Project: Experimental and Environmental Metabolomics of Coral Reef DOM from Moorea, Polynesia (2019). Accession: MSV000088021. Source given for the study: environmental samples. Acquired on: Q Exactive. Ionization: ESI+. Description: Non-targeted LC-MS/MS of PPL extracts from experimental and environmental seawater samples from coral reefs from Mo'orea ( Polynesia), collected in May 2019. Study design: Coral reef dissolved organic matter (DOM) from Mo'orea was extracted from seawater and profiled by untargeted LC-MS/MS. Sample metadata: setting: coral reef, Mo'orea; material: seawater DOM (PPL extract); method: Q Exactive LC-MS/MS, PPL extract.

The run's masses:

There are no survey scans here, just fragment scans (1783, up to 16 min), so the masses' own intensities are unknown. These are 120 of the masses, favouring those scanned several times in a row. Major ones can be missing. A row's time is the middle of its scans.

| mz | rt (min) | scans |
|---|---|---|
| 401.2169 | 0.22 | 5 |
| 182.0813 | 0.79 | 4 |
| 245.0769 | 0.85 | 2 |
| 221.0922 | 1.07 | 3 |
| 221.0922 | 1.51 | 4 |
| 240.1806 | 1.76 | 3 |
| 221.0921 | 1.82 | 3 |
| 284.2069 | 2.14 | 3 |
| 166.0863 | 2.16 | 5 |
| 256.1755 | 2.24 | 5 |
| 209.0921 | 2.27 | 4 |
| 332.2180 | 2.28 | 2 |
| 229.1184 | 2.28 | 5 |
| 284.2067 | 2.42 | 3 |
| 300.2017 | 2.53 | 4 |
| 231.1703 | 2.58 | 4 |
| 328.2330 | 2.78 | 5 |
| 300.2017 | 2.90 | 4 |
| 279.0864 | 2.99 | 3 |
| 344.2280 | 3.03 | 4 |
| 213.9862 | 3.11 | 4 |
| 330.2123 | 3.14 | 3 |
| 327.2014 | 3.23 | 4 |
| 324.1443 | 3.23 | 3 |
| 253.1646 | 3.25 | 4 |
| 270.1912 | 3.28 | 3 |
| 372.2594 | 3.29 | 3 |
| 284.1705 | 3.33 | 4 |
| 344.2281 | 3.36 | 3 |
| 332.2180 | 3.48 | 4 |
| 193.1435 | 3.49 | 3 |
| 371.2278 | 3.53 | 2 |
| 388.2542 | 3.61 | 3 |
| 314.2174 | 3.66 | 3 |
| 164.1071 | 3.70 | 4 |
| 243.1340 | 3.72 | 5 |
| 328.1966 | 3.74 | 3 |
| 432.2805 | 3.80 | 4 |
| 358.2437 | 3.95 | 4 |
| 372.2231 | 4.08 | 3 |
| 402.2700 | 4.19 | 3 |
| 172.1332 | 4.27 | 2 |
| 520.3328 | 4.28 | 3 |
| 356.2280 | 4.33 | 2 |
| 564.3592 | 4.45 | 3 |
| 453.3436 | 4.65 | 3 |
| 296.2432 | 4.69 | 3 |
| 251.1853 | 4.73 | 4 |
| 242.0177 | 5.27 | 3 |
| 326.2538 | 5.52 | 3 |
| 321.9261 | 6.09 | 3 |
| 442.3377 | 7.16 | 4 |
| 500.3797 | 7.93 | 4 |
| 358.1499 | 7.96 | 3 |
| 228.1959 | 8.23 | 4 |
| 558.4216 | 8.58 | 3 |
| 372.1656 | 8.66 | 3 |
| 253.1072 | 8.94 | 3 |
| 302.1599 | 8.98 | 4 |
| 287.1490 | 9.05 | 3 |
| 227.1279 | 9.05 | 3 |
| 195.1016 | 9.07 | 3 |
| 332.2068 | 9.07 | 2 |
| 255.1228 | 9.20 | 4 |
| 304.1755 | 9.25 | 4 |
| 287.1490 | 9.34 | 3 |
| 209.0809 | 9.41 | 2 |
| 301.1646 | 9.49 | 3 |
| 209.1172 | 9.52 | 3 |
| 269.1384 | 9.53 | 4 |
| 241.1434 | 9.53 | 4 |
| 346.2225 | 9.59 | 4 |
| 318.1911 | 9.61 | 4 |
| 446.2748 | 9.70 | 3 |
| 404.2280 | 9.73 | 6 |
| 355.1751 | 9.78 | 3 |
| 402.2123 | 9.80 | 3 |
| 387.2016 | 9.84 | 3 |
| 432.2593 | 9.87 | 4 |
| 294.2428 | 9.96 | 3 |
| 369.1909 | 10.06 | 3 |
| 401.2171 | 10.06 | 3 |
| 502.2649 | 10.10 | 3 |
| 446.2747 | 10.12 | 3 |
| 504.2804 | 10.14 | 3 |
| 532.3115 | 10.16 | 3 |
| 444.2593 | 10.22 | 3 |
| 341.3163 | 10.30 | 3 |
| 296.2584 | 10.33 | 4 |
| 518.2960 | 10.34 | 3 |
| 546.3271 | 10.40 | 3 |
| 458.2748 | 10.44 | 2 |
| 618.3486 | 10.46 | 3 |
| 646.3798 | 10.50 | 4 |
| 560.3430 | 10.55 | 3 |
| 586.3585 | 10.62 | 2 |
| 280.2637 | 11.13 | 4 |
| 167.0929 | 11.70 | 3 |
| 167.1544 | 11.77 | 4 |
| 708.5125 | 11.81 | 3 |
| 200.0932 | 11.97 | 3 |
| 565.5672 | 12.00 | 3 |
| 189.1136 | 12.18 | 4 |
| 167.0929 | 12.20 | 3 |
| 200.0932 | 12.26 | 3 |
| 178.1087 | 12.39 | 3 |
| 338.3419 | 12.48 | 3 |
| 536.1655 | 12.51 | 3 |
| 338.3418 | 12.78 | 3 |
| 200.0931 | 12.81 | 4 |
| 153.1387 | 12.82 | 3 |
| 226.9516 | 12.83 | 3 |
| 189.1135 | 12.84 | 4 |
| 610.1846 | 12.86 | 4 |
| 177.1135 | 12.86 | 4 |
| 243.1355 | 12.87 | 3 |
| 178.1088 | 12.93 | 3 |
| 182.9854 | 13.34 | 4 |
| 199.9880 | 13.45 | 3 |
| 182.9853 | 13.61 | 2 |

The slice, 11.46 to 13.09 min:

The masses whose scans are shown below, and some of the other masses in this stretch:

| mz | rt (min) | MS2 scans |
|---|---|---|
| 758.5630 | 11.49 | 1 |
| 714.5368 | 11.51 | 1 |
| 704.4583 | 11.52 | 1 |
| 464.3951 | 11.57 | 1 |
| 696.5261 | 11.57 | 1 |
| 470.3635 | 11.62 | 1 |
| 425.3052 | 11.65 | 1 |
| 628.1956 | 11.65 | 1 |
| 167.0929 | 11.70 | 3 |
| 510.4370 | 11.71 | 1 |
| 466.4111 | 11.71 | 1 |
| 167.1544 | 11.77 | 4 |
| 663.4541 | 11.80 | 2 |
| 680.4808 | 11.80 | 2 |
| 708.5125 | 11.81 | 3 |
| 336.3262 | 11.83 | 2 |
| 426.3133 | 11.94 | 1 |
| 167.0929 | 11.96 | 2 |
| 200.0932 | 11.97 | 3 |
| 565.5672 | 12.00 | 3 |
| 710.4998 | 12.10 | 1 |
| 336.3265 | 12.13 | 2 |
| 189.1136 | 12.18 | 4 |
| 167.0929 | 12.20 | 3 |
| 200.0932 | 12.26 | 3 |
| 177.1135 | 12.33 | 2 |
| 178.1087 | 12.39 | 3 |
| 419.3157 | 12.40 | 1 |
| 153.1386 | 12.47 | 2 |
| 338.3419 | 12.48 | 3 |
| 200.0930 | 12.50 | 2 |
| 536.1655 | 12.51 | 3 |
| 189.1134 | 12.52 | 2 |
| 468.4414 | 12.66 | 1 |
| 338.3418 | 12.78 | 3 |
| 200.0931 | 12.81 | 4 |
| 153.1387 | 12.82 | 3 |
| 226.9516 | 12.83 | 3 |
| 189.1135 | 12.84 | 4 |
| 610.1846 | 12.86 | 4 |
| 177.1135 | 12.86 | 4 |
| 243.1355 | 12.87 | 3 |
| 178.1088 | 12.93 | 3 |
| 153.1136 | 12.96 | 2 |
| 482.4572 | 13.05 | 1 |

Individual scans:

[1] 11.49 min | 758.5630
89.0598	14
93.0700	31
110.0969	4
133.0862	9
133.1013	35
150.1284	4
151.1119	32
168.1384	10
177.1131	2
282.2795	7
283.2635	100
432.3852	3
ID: Tentative composition C38H80NO13+.
Peak formulas, by exact mass:
- 89.0598: C4H9O2+
- 93.0700: C7H9+
- 133.0862: C6H13O3+
- 133.1013: C10H13+
- 151.1119: C10H15O+
- 168.1384: C10H18NO+
- 282.2795: C18H36NO+
- 283.2635: C18H35O2+

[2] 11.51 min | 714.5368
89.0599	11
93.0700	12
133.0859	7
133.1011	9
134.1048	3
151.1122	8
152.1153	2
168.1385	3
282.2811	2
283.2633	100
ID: Likely formula C36H72O12 ([M+NH4]+, ion C36H76NO12+). Class: Fatty Acyls.
Peak formulas, by exact mass:
- 89.0599: C4H9O2+
- 93.0700: C7H9+
- 133.0859: C6H13O3+
- 133.1011: C10H13+
- 151.1122: C10H15O+
- 283.2633: C18H35O2+
Possible structures for C36H72O12 [M+NH4]+ (probability):
- CCCCCCCCCCCCCCCC(=O)OCCOCCOCCOCCOCCOCCOCCOCCOCCOCCO (0.51)
- other (0.49)

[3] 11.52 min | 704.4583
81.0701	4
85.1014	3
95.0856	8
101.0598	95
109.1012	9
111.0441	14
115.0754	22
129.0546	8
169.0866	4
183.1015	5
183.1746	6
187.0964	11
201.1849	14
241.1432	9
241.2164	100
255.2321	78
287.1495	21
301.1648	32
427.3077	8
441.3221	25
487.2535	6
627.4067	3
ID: Likely formula C36H62O12 ([M+NH4]+, ion C36H66NO12+).
Peak formulas, by exact mass:
- 95.0856: C7H11+
- 101.0598: C5H9O2+
- 109.1012: C8H13+
- 111.0441: C6H7O2+
- 115.0754: C6H11O2+
- 129.0546: C6H9O3+
- 169.0866: C9H13O3+
- 183.1015: C10H15O3+
- 183.1746: C12H23O+
- 187.0964: C9H15O4+
- 201.1849: C12H25O2+
- 241.1432: C13H21O4+
- 241.2164: C15H29O2+
- 255.2321: C16H31O2+
- 287.1495: C14H23O6+
- 301.1648: C15H25O6+
- 441.3221: C25H45O6+
- 487.2535: C24H39O10+

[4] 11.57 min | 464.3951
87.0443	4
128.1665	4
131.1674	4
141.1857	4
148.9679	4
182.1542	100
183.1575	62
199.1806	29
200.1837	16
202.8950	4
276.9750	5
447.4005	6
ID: The ion is C25H54NO6+. A better scan would help confirm this. Much of the strong signal is not assigned to this ion.

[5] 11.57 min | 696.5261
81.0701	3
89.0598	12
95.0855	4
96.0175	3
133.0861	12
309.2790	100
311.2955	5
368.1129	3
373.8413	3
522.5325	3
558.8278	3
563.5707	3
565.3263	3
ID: [M+NH4]+ of C36H70O11; a weak lead is CCCCCCCCC=CCCCCCCCC(=O)OCCOCCOCCOCCOCCOCCOCCOCCOCCO or something close to it. Class: Fatty Acyls.
Peak formulas, by exact mass:
- 89.0598: C4H9O2+
- 95.0855: C7H11+
- 133.0861: C6H13O3+
- 309.2790: C20H37O2+
- 311.2955: C20H39O2+

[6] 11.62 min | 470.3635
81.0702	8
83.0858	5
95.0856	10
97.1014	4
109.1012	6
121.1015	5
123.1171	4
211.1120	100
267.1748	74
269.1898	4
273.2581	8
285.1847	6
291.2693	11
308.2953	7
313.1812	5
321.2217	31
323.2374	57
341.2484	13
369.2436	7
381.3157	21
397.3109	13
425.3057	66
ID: Tentative composition C30H48NO3+.
Peak formulas, by exact mass:
- 81.0702: C6H9+
- 83.0858: C6H11+
- 95.0856: C7H11+
- 97.1014: C7H13+
- 109.1012: C8H13+
- 121.1015: C9H13+
- 123.1171: C9H15+
- 211.1120: C15H15O+
- 267.1748: C19H23O+
- 273.2581: C20H33+
- 285.1847: C19H25O2+
- 291.2693: C20H35O+
- 308.2953: C20H38NO+
- 323.2374: C23H31O+
- 341.2484: C23H33O2+
- 369.2436: C24H33O3+
- 381.3157: C27H41O+ (C3H7NO2 lost)
- 397.3109: C27H41O2+ (C3H7NO lost)
- 425.3057: C28H41O3+ (C2H7N lost)

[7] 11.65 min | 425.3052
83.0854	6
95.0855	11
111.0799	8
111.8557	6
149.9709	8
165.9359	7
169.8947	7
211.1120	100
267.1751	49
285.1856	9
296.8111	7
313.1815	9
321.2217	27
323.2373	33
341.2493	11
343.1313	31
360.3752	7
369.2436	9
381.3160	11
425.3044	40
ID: Tentative composition C28H41O3+.
Peak formulas, by exact mass:
- 83.0854: C6H11+
- 95.0855: C7H11+
- 111.0799: C7H11O+
- 211.1120: C15H15O+
- 267.1751: C19H23O+
- 285.1856: C19H25O2+
- 321.2217: C23H29O+
- 323.2373: C23H31O+
- 369.2436: C24H33O3+ (C4H8 lost)
- 381.3160: C27H41O+ (CO2 lost)
- 425.3044: C28H41O3+ precursor

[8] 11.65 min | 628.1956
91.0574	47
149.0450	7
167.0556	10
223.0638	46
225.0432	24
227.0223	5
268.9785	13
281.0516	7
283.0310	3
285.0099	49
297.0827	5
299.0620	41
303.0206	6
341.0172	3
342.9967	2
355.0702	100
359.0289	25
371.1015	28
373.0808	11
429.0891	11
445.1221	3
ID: Likely siloxane background ion.

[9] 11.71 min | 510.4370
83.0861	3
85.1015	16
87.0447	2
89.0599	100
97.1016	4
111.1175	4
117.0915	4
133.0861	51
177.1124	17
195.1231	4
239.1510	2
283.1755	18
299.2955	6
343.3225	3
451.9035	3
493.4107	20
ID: [M+NH4]+ of C27H56O7; a weak lead is CCCCCCCCCCCCCCCOCCOCCOCCOCCOCCOCCO or something close to it. Class: Organooxygen compounds.
Peak formulas, by exact mass:
- 85.1015: C6H13+
- 283.1755: C12H27O7+
- 493.4107: C27H57O7+ (NH3 lost)

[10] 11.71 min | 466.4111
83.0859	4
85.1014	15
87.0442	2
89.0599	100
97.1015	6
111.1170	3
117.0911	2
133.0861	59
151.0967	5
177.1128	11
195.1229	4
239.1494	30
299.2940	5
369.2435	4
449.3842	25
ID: [M+NH4]+ of C25H52O6; a weak lead is CCCCCCCCCCCCCCCOCCOCCOCCOCCOCCO or something close to it. Class: Organooxygen compounds.
Peak formulas, by exact mass:
- 83.0859: C6H11+
- 85.1014: C6H13+
- 97.1015: C7H13+
- 151.0967: C6H15O4+
- 239.1494: C10H23O6+
- 449.3842: C25H53O6+ (NH3 lost)

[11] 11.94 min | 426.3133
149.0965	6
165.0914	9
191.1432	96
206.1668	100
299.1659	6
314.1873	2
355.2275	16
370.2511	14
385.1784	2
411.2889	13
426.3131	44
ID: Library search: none. Ranked ion formulas (unconfirmed): C24H45NO3P+ 0.15. Mass differences fit C4H8 to 370.2511. Low-mass fragments fit 165.0914 C10H13O2+, 149.0965 C10H13O+.

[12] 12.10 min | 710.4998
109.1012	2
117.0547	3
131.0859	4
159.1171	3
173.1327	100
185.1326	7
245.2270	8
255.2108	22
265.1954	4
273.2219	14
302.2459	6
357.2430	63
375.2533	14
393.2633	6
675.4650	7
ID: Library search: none. Ranked ion formulas (unconfirmed): C43H68NO7+ 0.65. Top candidate: [M+H]+ of C43H67NO7. Assuming C43H68NO7+: assigned product ions: 393.2633 C23H37O5+, 375.2533 C23H35O4+, 357.2430 C23H33O3+, 273.2219 C19H29O+, 265.1954 C20H25+, 255.2108 C19H27+, 245.2270 C18H29+, 185.1326 C14H17+, 173.1327 C13H17+.

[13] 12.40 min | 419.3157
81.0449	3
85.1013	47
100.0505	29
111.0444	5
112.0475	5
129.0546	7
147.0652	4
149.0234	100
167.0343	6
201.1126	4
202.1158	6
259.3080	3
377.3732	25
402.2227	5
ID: Likely formula C26H42O4 ([M+H]+, ion C26H43O4+). Class: Benzene and substituted derivatives.
Peak formulas, by exact mass:
- 85.1013: C6H13+
- 111.0444: C6H7O2+
- 129.0546: C6H9O3+
- 147.0652: C6H11O4+
- 149.0234: C8H5O3+
- 167.0343: C8H7O4+
- 201.1126: C10H17O4+
Possible structures for C26H42O4 [M+H]+ (probability):
- Diisononyl phthalate, CC(C)CCCCCCOC(=O)c1ccccc1C(=O)OCCCCCCC(C)C (0.25)
- Bis(3,5,5-trimethylhexyl) phthalate, CC(CCOC(=O)c1ccccc1C(=O)OCCC(C)CC(C)(C)C)CC(C)(C)C (0.08)
- Dinonyl phthalate, CCCCCCCCCOC(=O)c1ccccc1C(=O)OCCCCCCCCC (0.06)
- bis(4,5-dimethylheptyl) benzene-1,2-dicarboxylate, CCC(C)C(C)CCCOC(=O)c1ccccc1C(=O)OCCCC(C)C(C)CC (0.04)
- Octyl decyl phthalate, CCCCCCCCCCOC(=O)c1ccccc1C(=O)OCCCCCCCC (0.04)
- other (0.53)

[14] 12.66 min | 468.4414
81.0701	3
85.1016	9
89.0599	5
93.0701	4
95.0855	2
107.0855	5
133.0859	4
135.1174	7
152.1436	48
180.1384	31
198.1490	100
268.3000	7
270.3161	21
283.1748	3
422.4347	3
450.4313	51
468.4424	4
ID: Likely formula C29H57NO3 ([M+H]+, ion C29H58NO3+). Class: Fatty Acyls.
Peak formulas, by exact mass:
- 85.1016: C6H13+
- 107.0855: C8H11+
- 135.1174: C10H15+
- 152.1436: C10H18N+
- 180.1384: C11H18NO+
- 198.1490: C11H20NO2+
- 268.3000: C18H38N+
- 270.3161: C18H40N+
- 450.4313: C29H56NO2+ (H2O lost)
- 468.4424: C29H58NO3+ precursor
Possible structures for C29H57NO3 [M+H]+ (probability):
- CCCCCCCCCCCCCCCCCCNC(=O)CCCCCCCCCC(=O)O (in silico) (0.11)
- other (0.89)

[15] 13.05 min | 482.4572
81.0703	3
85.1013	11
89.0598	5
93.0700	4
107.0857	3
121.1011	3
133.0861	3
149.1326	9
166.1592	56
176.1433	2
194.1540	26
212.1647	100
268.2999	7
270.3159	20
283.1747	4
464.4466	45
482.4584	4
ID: Likely formula C30H59NO3 ([M+H]+, ion C30H60NO3+). Class: Fatty Acyls.
Peak formulas, by exact mass:
- 85.1013: C6H13+
- 149.1326: C11H17+
- 166.1592: C11H20N+
- 194.1540: C12H20NO+
- 212.1647: C12H22NO2+
- 268.2999: C18H38N+
- 270.3159: C18H40N+
- 464.4466: C30H58NO2+ (H2O lost)
- 482.4584: C30H60NO3+ precursor

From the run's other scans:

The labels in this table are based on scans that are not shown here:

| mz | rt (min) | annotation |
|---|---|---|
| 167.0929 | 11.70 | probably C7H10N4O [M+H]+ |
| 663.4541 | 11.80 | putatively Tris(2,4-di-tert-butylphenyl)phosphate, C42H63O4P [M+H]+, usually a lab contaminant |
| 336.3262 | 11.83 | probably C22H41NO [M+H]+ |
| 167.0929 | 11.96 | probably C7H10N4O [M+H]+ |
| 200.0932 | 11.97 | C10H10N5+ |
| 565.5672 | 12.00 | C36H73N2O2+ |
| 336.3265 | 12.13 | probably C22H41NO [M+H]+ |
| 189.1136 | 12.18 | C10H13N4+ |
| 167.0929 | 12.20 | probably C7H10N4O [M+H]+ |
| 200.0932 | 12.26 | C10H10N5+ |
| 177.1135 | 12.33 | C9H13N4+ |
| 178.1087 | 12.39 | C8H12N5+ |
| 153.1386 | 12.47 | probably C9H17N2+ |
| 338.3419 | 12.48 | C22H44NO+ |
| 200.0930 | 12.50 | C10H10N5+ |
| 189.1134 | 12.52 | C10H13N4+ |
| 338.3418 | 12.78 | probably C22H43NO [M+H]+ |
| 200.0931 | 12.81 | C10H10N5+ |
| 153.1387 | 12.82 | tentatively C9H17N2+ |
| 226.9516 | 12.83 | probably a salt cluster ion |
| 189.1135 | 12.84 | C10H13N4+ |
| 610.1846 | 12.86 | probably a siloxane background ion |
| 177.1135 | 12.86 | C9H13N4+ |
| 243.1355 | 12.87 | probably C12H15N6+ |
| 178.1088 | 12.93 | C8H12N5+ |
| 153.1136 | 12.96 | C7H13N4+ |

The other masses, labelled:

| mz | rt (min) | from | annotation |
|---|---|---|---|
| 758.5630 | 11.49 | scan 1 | tentatively C38H80NO13+ |
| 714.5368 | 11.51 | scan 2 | probably C36H72O12 [M+NH4]+ |
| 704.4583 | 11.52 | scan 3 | probably C36H62O12 [M+NH4]+ |
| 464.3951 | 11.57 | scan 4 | probably C25H54NO6+ (the spectrum may be mixed) |
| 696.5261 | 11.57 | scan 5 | tentatively CCCCCCCCC=CCCCCCCCC(=O)OCCOCCOCCOCCOCCOCCOCCOCCOCCO or an isomer, C36H70O11 [M+NH4]+, usually a lab contaminant |
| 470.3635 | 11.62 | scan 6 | tentatively C30H48NO3+ |
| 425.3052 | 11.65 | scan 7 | tentatively C28H41O3+ |
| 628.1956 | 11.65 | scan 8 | probably a siloxane background ion |
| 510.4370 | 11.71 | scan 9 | tentatively CCCCCCCCCCCCCCCOCCOCCOCCOCCOCCOCCO or an isomer, C27H56O7 [M+NH4]+, usually a lab contaminant |
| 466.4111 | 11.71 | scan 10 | tentatively CCCCCCCCCCCCCCCOCCOCCOCCOCCOCCO or an isomer, C25H52O6 [M+NH4]+, usually a lab contaminant |
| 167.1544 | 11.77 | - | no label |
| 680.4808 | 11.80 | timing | probably [M+NH4]+ of the molecule that gives 663.4541 (putatively Tris(2,4-di-tert-butylphenyl)phosphate), usually a lab contaminant |
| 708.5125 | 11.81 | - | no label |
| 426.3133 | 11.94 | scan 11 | no label |
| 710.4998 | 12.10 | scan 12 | no label |
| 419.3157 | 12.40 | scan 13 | probably C26H42O4 [M+H]+ |
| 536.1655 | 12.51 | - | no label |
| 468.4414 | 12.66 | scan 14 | probably C29H57NO3 [M+H]+ |
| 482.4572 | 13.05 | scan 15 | probably C30H59NO3 [M+H]+ |

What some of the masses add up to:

- At 11.80 min, 2 masses probably come from one molecule, putatively Tris(2,4-di-tert-butylphenyl)phosphate (C42H63O4P), usually a lab contaminant: 663.4541 [M+H]+ and 680.4808 [M+NH4]+.